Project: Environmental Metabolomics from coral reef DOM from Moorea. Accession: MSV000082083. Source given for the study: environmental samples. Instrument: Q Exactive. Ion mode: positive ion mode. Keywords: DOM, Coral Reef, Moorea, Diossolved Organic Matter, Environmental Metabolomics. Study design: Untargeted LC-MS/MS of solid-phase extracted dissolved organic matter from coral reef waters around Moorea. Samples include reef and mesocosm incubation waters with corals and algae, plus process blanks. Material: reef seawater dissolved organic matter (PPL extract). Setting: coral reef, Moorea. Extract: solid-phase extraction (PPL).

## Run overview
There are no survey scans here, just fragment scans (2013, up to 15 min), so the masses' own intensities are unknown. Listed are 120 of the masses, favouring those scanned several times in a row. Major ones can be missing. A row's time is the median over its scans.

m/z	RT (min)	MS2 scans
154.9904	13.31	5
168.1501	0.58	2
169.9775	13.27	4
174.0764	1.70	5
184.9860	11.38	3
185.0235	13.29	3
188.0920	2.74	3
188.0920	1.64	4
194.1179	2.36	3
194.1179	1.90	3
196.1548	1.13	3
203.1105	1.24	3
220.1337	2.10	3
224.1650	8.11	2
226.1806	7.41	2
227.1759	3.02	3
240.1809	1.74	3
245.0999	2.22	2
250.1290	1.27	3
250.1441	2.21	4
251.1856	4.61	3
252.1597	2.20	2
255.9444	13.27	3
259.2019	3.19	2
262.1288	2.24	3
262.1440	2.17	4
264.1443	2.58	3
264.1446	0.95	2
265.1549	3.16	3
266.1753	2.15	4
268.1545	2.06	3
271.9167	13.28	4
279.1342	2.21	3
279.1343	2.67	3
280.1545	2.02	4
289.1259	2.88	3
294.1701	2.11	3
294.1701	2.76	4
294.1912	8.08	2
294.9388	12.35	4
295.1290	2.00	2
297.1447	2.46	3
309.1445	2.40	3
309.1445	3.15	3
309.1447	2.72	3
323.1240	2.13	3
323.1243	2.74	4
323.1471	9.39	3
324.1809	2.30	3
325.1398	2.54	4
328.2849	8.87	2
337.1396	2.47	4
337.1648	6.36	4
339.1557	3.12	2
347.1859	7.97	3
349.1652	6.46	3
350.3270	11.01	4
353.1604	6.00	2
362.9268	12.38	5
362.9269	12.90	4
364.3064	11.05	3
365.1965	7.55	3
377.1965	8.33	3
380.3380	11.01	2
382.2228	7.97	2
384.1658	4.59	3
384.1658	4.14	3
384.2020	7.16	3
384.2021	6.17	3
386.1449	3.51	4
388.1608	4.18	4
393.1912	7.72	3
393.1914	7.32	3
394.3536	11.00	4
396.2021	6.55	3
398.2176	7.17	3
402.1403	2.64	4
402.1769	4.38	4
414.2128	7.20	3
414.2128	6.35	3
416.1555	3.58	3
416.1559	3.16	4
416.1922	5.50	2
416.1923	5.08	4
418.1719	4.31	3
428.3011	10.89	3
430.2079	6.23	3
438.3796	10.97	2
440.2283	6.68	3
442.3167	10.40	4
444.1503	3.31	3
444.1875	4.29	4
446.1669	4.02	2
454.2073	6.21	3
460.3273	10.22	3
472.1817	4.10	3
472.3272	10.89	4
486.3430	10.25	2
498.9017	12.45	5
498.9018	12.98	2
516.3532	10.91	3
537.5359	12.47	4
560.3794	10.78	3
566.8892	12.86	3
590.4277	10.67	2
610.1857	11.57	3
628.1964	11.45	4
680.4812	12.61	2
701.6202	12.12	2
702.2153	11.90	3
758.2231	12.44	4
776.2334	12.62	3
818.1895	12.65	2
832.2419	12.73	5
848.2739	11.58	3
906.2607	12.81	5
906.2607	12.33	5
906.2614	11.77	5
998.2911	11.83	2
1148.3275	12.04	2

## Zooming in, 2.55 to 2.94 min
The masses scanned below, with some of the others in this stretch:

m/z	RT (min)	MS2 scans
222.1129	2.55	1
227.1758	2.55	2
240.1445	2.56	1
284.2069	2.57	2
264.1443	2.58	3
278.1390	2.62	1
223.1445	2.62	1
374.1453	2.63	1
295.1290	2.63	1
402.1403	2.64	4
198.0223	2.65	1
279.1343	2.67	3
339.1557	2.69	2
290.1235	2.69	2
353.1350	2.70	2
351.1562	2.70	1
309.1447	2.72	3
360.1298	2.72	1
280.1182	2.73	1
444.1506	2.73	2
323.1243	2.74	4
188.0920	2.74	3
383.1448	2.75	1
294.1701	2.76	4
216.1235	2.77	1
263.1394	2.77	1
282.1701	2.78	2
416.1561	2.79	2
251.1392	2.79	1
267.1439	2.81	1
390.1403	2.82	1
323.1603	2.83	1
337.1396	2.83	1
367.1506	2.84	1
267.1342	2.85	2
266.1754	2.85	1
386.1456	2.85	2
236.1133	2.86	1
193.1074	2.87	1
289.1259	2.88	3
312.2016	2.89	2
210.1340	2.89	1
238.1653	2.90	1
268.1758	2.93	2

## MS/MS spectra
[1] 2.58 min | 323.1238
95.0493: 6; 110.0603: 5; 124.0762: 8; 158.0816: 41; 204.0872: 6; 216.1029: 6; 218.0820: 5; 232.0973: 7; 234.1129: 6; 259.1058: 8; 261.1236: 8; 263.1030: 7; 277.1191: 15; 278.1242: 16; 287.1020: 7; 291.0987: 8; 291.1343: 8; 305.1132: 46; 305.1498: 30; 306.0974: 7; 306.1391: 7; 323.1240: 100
The ion is C15H19N2O6+. (p = 0.99).
Peak assignments: 95.0493: C6H7O+; 110.0603: C6H8NO+; 124.0762: C7H10NO+; 158.0816: C7H12NO3+; 204.0872: C8H14NO5+; 216.1029: C13H14NO2+; 218.0820: C12H12NO3+; 232.0973: C13H14NO3+ loss of C2H5NO3; 234.1129: C13H16NO3+ loss of C2H3NO3; 259.1058: C11H17NO6+•; 261.1236: C14H17N2O3+ loss of CH2O3; 263.1030: C13H15N2O4+ loss of C2H4O2; 277.1191: C14H17N2O4+ loss of CH2O2; 287.1020: C15H15N2O4+ loss of 2 H2O; 291.0987: C14H15N2O5+ loss of CH4O; 305.1132: C15H17N2O5+ loss of H2O; 306.0974: C15H16NO6+ loss of NH3; 323.1240: C15H19N2O6+ (precursor)

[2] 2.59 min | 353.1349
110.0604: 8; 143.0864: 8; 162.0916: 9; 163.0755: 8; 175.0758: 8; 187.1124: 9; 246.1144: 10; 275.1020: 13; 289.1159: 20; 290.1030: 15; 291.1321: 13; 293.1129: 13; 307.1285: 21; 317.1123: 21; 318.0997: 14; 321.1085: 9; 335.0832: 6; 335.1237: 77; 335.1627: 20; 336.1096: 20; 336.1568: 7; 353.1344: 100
Ion formula probably C16H21N2O7+. (p = 0.60).
Peak assignments: 110.0604: C6H8NO+; 143.0864: C11H11+; 162.0916: C10H12NO+; 163.0755: C10H11O2+; 175.0758: C11H11O2+; 187.1124: C13H15O+; 275.1020: C14H15N2O4+ loss of C2H6O3; 289.1159: C12H19NO7+•; 290.1030: C15H16NO5+ loss of CH5NO2; 293.1129: C14H17N2O5+ loss of C2H4O2; 307.1285: C15H19N2O5+ loss of CH2O2; 321.1085: C15H17N2O6+ loss of CH4O; 335.1237: C16H19N2O6+ loss of H2O; 336.1096: C16H18NO7+ loss of NH3; 353.1344: C16H21N2O7+ (precursor)

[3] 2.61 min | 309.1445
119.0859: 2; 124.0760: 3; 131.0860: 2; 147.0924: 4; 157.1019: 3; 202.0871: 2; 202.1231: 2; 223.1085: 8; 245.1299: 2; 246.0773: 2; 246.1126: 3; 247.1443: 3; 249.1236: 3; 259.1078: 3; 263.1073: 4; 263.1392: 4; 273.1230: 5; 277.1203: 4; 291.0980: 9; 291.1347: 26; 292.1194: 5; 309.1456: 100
The ion is C15H21N2O5+. (p = 0.99).
Peak assignments: 119.0859: C9H11+; 124.0760: C7H10NO+; 131.0860: C10H11+; 147.0924: C9H11N2+; 157.1019: C12H13+; 202.0871: C12H12NO2+; 202.1231: C13H16NO+; 223.1085: C11H15N2O3+ loss of C4H6O2; 246.0773: C13H12NO4+; 246.1126: C14H16NO3+ loss of CH5NO2; 247.1443: C14H19N2O2+ loss of CH2O3; 249.1236: C13H17N2O3+ loss of C2H4O2; 259.1078: C14H15N2O3+; 263.1392: C14H19N2O3+ loss of CH2O2; 273.1230: C15H17N2O3+ loss of 2 H2O; 291.1347: C15H19N2O4+ loss of H2O; 292.1194: C15H18NO5+ loss of NH3; 309.1456: C15H21N2O5+ (precursor)

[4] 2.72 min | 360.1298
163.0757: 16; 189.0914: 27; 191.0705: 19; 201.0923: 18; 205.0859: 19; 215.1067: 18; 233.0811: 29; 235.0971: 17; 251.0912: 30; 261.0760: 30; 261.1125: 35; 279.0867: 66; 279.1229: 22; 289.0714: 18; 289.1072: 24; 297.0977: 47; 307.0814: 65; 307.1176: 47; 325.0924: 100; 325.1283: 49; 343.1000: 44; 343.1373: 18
C15H22NO9+; most likely C15H18O9 as [M+NH4]+. No structure assigned. (p = 0.97).
Peak assignments: 163.0757: C10H11O2+; 189.0914: C12H13O2+; 191.0705: C11H11O3+; 201.0923: C13H13O2+; 205.0859: C12H13O3+; 215.1067: C14H15O2+; 233.0811: C13H13O4+; 235.0971: C13H15O4+; 251.0912: C13H15O5+; 261.0760: C14H13O5+; 279.0867: C14H15O6+; 289.0714: C15H13O6+; 297.0977: C14H17O7+ loss of CH5NO2; 307.0814: C15H15O7+ loss of 2 H2O + NH3; 325.0924: C15H17O8+ loss of H2O + NH3

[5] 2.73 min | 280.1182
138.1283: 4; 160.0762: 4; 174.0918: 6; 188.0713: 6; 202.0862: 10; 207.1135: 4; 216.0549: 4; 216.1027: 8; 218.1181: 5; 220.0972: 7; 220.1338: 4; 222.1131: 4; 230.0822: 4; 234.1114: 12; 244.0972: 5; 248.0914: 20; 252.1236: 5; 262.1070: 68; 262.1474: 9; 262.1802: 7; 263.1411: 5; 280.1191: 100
The ion is C14H18NO5+. (p = 1.00).
Peak assignments: 160.0762: C10H10NO+; 174.0918: C11H12NO+; 188.0713: C11H10NO2+ loss of C3H8O3; 202.0862: C12H12NO2+ loss of C2H6O3; 216.1027: C13H14NO2+ loss of CH2O2 + H2O; 218.1181: C13H16NO2+ loss of CH2O3; 220.0972: C12H14NO3+ loss of C2H4O2; 222.1131: C12H16NO3+ loss of C2H2O2; 230.0822: C13H12NO3+; 244.0972: C14H14NO3+ loss of 2 H2O; 248.0914: C13H14NO4+ loss of CH4O; 252.1236: C13H18NO4+ loss of CO; 262.1070: C14H16NO4+ loss of H2O; 280.1191: C14H18NO5+ (precursor)

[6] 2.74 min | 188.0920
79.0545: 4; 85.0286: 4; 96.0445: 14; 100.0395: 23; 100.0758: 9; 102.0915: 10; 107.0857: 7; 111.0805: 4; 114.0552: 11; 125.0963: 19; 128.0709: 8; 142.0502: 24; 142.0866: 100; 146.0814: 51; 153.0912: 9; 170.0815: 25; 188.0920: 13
C8H14NO4+; most likely C8H13NO4 as [M+H]+. No structure assigned. (p = 0.92).
Peak assignments: 79.0545: C6H7+; 85.0286: C4H5O2+; 96.0445: C5H6NO+ loss of C3H8O3; 100.0395: C4H6NO2+ loss of C4H8O2; 100.0758: C5H10NO+ loss of C3H4O3; 102.0915: C5H12NO+ loss of C3H2O3; 111.0805: C7H11O+ loss of CH3NO3; 114.0552: C5H8NO2+ loss of C3H6O2; 128.0709: C6H10NO2+ loss of C2H4O2; 142.0502: C6H8NO3+ loss of C2H6O; 142.0866: C7H12NO2+ loss of CH2O2; 146.0814: C6H12NO3+ loss of C2H2O; 170.0815: C8H12NO3+ loss of H2O; 188.0920: C8H14NO4+ (precursor)

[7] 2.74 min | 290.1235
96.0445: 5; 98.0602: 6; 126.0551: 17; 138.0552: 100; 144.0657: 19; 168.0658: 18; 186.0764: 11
The ion is C12H20NO7+. (p = 1.00). Class: Organooxygen compounds.
Peak assignments: 96.0445: C5H6NO+; 98.0602: C5H8NO+; 126.0551: C6H8NO2+; 138.0552: C7H8NO2+; 144.0657: C6H10NO3+; 168.0658: C8H10NO3+; 186.0764: C8H12NO4+

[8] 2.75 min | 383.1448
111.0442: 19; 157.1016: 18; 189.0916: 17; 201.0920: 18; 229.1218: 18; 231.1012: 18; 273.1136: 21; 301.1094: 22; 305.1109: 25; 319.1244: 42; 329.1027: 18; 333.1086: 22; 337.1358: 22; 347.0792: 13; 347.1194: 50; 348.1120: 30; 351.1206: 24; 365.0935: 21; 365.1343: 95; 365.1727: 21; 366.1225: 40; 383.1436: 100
Ion formula probably C17H23N2O8+. (p = 0.66).
Peak assignments: 111.0442: C6H7O2+; 157.1016: C12H13+; 189.0916: C12H13O2+; 201.0920: C13H13O2+; 229.1218: C15H17O2+; 231.1012: C14H15O3+; 273.1136: C16H17O4+; 305.1109: C12H19NO8+•; 333.1086: C16H17N2O6+; 351.1206: C16H19N2O7+ loss of CH4O; 365.1343: C17H21N2O7+ loss of H2O; 383.1436: C17H23N2O8+ (precursor)

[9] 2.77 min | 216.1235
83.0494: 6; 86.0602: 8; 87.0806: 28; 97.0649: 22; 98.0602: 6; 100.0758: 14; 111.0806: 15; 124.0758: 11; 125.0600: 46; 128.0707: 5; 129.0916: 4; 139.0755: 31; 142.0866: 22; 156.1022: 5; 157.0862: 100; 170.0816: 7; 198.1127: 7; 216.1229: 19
The ion is C10H18NO4+. (p = 1.00).
Peak assignments: 83.0494: C5H7O+; 86.0602: C4H8NO+; 87.0806: C5H11O+; 97.0649: C6H9O+; 98.0602: C5H8NO+; 100.0758: C5H10NO+; 111.0806: C7H11O+; 124.0758: C7H10NO+ loss of C3H8O3; 125.0600: C7H9O2+ loss of C3H9NO2; 128.0707: C6H10NO2+ loss of C4H8O2; 129.0916: C7H13O2+ loss of C3H5NO2; 139.0755: C8H11O2+ loss of C2H7NO2; 142.0866: C7H12NO2+ loss of C3H6O2; 156.1022: C8H14NO2+ loss of C2H4O2; 157.0862: C8H13O3+ loss of C2H5NO; 170.0816: C8H12NO3+ loss of C2H6O; 198.1127: C10H16NO3+ loss of H2O; 216.1229: C10H18NO4+ (precursor)

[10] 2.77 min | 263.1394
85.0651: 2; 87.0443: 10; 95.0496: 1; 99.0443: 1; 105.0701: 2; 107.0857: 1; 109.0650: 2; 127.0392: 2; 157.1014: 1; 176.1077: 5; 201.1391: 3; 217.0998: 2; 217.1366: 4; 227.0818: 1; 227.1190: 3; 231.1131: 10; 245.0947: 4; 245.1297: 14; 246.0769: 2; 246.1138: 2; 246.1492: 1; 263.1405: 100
Ion formula probably C14H19N2O3+. May be an in-source fragment. (p = 0.75).
Peak assignments: 85.0651: C5H9O+; 87.0443: C4H7O2+; 95.0496: C6H7O+; 99.0443: C5H7O2+; 105.0701: C8H9+; 107.0857: C8H11+; 109.0650: C7H9O+; 127.0392: C6H7O3+; 157.1014: C12H13+; 176.1077: C11H14NO+ loss of C3H5NO2; 201.1391: C13H17N2+ loss of CH2O3; 227.1190: C14H15N2O+ loss of 2 H2O; 231.1131: C13H15N2O2+ loss of CH4O; 245.1297: C14H17N2O2+ loss of H2O; 246.1138: C14H16NO3+ loss of NH3; 263.1405: C14H19N2O3+ (precursor)

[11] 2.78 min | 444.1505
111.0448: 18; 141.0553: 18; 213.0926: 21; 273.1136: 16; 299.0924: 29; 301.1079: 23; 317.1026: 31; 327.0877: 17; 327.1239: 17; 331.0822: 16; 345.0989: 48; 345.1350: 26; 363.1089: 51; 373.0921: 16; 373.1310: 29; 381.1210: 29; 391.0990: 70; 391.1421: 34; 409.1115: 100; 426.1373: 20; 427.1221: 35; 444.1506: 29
C19H26NO11+; most likely C19H22O11 as [M+NH4]+. No structure assigned.

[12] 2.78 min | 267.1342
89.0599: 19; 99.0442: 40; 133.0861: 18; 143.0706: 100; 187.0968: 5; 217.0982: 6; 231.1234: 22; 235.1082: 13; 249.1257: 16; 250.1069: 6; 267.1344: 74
The ion is C13H19N2O4+. (p = 0.91).
Peak assignments: 89.0599: C4H9O2+; 99.0442: C5H7O2+; 133.0861: C6H13O3+; 143.0706: C7H11O3+; 187.0968: C9H15O4+ loss of C4H4N2; 217.0982: C12H13N2O2+; 235.1082: C12H15N2O3+ loss of CH4O; 250.1069: C13H16NO4+ loss of NH3; 267.1344: C13H19N2O4+ (precursor)

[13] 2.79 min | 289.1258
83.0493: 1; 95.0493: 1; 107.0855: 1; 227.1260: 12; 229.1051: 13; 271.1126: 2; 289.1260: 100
Ion formula probably C11H22NaO7+. Another ion of the same compound would help confirm this. (p = 0.73).
Peak assignments: 83.0493: C5H7O+; 95.0493: C6H7O+; 107.0855: C8H11+; 227.1260: C10H20NaO4+ loss of CH2O3; 229.1051: C9H18NaO5+ loss of C2H4O2; 289.1260: C11H22NaO7+ (precursor)

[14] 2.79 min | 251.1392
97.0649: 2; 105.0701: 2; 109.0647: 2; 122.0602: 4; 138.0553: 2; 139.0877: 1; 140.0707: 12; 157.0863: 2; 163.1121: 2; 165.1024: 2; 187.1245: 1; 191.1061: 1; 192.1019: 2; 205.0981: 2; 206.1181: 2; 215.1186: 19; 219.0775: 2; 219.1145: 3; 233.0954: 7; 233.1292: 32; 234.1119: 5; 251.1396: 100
C13H19N2O3+; most likely C13H18N2O3 as [M+H]+. No structure assigned. (p = 0.74).
Peak assignments: 97.0649: C6H9O+; 105.0701: C8H9+; 109.0647: C7H9O+; 122.0602: C7H8NO+; 138.0553: C7H8NO2+; 139.0877: C7H11N2O+; 140.0707: C7H10NO2+; 157.0863: C8H13O3+ loss of C5H6N2; 163.1121: C11H15O+ loss of C2H4N2O2; 165.1024: C9H13N2O+ loss of C4H6O2; 191.1061: C12H15O2+ loss of CH4N2O; 192.1019: C11H14NO2+ loss of C2H5NO; 205.0981: C11H13N2O2+ loss of C2H6O; 206.1181: C12H16NO2+ loss of CH3NO; 215.1186: C13H15N2O+ loss of 2 H2O; 233.1292: C13H17N2O2+ loss of H2O; 234.1119: C13H16NO3+ loss of NH3; 251.1396: C13H19N2O3+ (precursor)

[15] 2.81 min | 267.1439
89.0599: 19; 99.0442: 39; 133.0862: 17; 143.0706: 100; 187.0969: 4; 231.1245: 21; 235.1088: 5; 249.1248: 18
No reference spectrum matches. Formula candidates: C11H23O7+, score 0.26. By mass alone: 133.0862 C6H13O3+, 89.0599 C4H9O2+. Possible markers: 133.0862 (polyethylene glycol unit), 89.0599 (polyethylene glycol unit).

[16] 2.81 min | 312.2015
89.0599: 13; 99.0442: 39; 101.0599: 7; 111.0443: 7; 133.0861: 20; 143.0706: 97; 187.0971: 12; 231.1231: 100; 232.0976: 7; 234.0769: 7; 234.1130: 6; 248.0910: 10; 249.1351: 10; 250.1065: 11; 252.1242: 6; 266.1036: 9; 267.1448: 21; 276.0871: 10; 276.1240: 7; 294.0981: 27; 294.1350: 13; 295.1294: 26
C13H30NO7+; most likely C13H26O7 as [M+NH4]+. No structure assigned. A better scan would help confirm this. (p = 0.79).
Ranked candidates for C13H26O7 [M+NH4]+: 28% CCOC(=O)CCOCCOCCOCCOCCO; 20% CCOCCOCCOCCOCCOCCC(=O)O; 52% none of these
Peak assignments: 89.0599: C4H9O2+; 99.0442: C5H7O2+; 101.0599: C5H9O2+; 111.0443: C6H7O2+; 133.0861: C6H13O3+; 143.0706: C7H11O3+; 231.1231: C11H19O5+; 267.1448: C11H23O7+ loss of C2H7N

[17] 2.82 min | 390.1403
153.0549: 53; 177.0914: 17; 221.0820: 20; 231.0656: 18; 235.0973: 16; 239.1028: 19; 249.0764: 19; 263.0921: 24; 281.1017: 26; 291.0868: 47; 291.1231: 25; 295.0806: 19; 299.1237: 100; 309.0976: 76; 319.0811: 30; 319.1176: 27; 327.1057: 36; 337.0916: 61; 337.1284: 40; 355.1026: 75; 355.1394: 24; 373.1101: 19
C16H24NO10+; most likely C16H20O10 as [M+NH4]+. No structure assigned. (p = 0.88).
Peak assignments: 153.0549: C8H9O3+; 177.0914: C11H13O2+; 221.0820: C12H13O4+; 231.0656: C13H11O4+; 235.0973: C13H15O4+; 249.0764: C13H13O5+; 263.0921: C14H15O5+; 281.1017: C14H17O6+; 291.0868: C15H15O6+; 295.0806: C14H15O7+; 309.0976: C15H17O7+; 319.0811: C16H15O7+; 337.0916: C16H17O8+ loss of 2 H2O + NH3; 355.1026: C16H19O9+ loss of H2O + NH3

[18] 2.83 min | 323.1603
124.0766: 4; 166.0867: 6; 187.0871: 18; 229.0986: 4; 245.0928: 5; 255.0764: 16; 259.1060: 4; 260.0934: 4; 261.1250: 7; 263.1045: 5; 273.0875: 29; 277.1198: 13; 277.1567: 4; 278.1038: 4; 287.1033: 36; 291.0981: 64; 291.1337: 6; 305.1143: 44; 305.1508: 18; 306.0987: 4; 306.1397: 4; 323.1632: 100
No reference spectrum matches. Formula: undetermined. Losses from the precursor: H2O to 305.1508. By mass alone: 166.0867 C9H12NO2+.

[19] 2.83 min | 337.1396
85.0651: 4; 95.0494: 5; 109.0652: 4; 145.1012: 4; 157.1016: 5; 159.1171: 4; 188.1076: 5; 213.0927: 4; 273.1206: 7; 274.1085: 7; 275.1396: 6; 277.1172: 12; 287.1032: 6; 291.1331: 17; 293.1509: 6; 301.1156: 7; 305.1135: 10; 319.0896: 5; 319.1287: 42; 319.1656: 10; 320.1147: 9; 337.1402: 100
Ion formula probably C16H21N2O6+. (p = 0.81).
Peak assignments: 85.0651: C5H9O+; 95.0494: C6H7O+; 109.0652: C7H9O+; 145.1012: C11H13+; 157.1016: C12H13+; 159.1171: C12H15+; 188.1076: C12H14NO+; 273.1206: C12H19NO6+•; 274.1085: C15H16NO4+ loss of CH5NO2; 275.1396: C15H19N2O3+ loss of CH2O3; 287.1032: C15H15N2O4+; 293.1509: C15H21N2O4+ loss of CO2; 305.1135: C15H17N2O5+ loss of CH4O; 319.1287: C16H19N2O5+ loss of H2O; 337.1402: C16H21N2O6+ (precursor)

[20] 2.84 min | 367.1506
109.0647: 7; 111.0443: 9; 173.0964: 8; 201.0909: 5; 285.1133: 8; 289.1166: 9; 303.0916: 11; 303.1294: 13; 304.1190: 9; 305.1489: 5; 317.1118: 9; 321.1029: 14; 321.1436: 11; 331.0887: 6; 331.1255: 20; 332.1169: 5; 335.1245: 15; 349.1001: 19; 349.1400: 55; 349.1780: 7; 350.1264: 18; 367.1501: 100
The ion is C17H23N2O7+. A better scan would help confirm this.

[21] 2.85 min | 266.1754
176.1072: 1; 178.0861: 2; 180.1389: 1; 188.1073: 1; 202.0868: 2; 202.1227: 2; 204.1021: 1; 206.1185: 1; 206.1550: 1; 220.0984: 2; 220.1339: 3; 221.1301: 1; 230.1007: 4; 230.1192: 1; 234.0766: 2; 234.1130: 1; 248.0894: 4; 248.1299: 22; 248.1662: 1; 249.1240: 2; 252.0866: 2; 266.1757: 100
Ion formula probably C15H24NO3+.

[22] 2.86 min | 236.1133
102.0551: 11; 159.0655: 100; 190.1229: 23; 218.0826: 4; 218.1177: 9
[M+NH4]+ of C9H14O6, probably triacetin, CC(=O)OCC(COC(C)=O)OC(C)=O. (p = 0.80).
Ranked candidates for C9H14O6 [M+NH4]+: 80% triacetin, CC(=O)OCC(COC(C)=O)OC(C)=O; 4% 1,1-diacetyloxypropan-2-yl acetate, CC(=O)OC(C)C(OC(C)=O)OC(C)=O; 16% none of these
Peak assignments: 159.0655: C7H11O4+ loss of C2H7NO2

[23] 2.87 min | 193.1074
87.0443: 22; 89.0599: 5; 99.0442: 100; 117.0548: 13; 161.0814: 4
The ion is C8H17O5+. (p = 1.00).
Peak assignments: 87.0443: C4H7O2+; 89.0599: C4H9O2+; 99.0442: C5H7O2+; 117.0548: C5H9O3+ loss of C3H8O2; 161.0814: C7H13O4+ loss of CH4O

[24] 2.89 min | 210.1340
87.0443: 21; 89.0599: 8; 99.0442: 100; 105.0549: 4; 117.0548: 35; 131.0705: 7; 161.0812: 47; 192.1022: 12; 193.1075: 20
C8H20NO5+; most likely C8H16O5 as [M+NH4]+. No structure assigned. (p = 0.99).
Peak assignments: 87.0443: C4H7O2+; 89.0599: C4H9O2+; 99.0442: C5H7O2+; 105.0549: C4H9O3+; 117.0548: C5H9O3+; 131.0705: C6H11O3+; 161.0812: C7H13O4+; 193.1075: C8H17O5+ loss of NH3

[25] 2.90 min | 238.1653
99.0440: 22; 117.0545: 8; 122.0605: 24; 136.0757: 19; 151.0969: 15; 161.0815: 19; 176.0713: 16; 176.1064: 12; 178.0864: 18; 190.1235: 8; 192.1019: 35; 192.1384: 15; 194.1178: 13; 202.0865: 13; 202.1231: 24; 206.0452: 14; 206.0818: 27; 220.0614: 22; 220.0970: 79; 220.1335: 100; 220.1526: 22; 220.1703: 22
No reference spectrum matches. Formula: undetermined. By mass alone: 151.0969 C6H15O4+.

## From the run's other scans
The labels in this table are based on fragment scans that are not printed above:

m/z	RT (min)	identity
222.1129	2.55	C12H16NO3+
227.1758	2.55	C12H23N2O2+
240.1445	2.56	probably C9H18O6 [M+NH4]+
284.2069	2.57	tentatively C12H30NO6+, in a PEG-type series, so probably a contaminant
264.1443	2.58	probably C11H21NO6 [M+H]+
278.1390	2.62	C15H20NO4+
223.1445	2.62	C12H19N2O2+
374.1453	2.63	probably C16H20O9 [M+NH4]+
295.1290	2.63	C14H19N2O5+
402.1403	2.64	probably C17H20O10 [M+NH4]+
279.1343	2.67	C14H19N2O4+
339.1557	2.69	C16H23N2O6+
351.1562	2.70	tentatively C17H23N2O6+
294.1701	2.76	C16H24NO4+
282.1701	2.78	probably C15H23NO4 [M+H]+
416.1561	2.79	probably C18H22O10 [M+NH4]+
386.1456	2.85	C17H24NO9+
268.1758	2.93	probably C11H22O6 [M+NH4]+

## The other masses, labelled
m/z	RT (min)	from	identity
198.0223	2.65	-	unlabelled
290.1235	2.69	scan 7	C12H20NO7+
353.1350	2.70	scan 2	tentatively C16H21N2O7+
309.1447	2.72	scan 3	C15H21N2O5+
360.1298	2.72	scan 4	probably C15H18O9 [M+NH4]+
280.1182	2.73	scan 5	C14H18NO5+
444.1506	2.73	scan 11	probably C19H22O11 [M+NH4]+
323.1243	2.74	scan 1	C15H19N2O6+
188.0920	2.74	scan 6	probably C8H13NO4 [M+H]+
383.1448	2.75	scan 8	tentatively C17H23N2O8+
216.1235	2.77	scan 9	C10H18NO4+
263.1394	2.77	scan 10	tentatively C14H19N2O3+
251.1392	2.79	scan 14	probably C13H18N2O3 [M+H]+
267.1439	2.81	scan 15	unlabelled
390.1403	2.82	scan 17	probably C16H20O10 [M+NH4]+
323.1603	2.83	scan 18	unlabelled
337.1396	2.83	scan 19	tentatively C16H21N2O6+
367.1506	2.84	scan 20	probably C17H23N2O7+
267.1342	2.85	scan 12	C13H19N2O4+
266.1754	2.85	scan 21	tentatively C15H24NO3+
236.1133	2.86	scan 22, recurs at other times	likely triacetin, C9H14O6 [M+NH4]+ (perhaps background, or a peak's tail)
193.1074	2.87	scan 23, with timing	probably [M+H]+ of the molecule that gives 210.1340 (C8H16O5), in a PEG-type series, so probably a contaminant
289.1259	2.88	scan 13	tentatively C11H22NaO7+
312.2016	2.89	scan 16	probably C13H26O7 [M+NH4]+
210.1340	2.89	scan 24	probably C8H16O5 [M+NH4]+, in a PEG-type series, so probably a contaminant
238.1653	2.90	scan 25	unlabelled

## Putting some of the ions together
- At 2.89 min, 2 masses probably come from one molecule, C8H16O5, in a PEG-type series, so probably a contaminant: 210.1340 [M+NH4]+ and 193.1074 [M+H]+.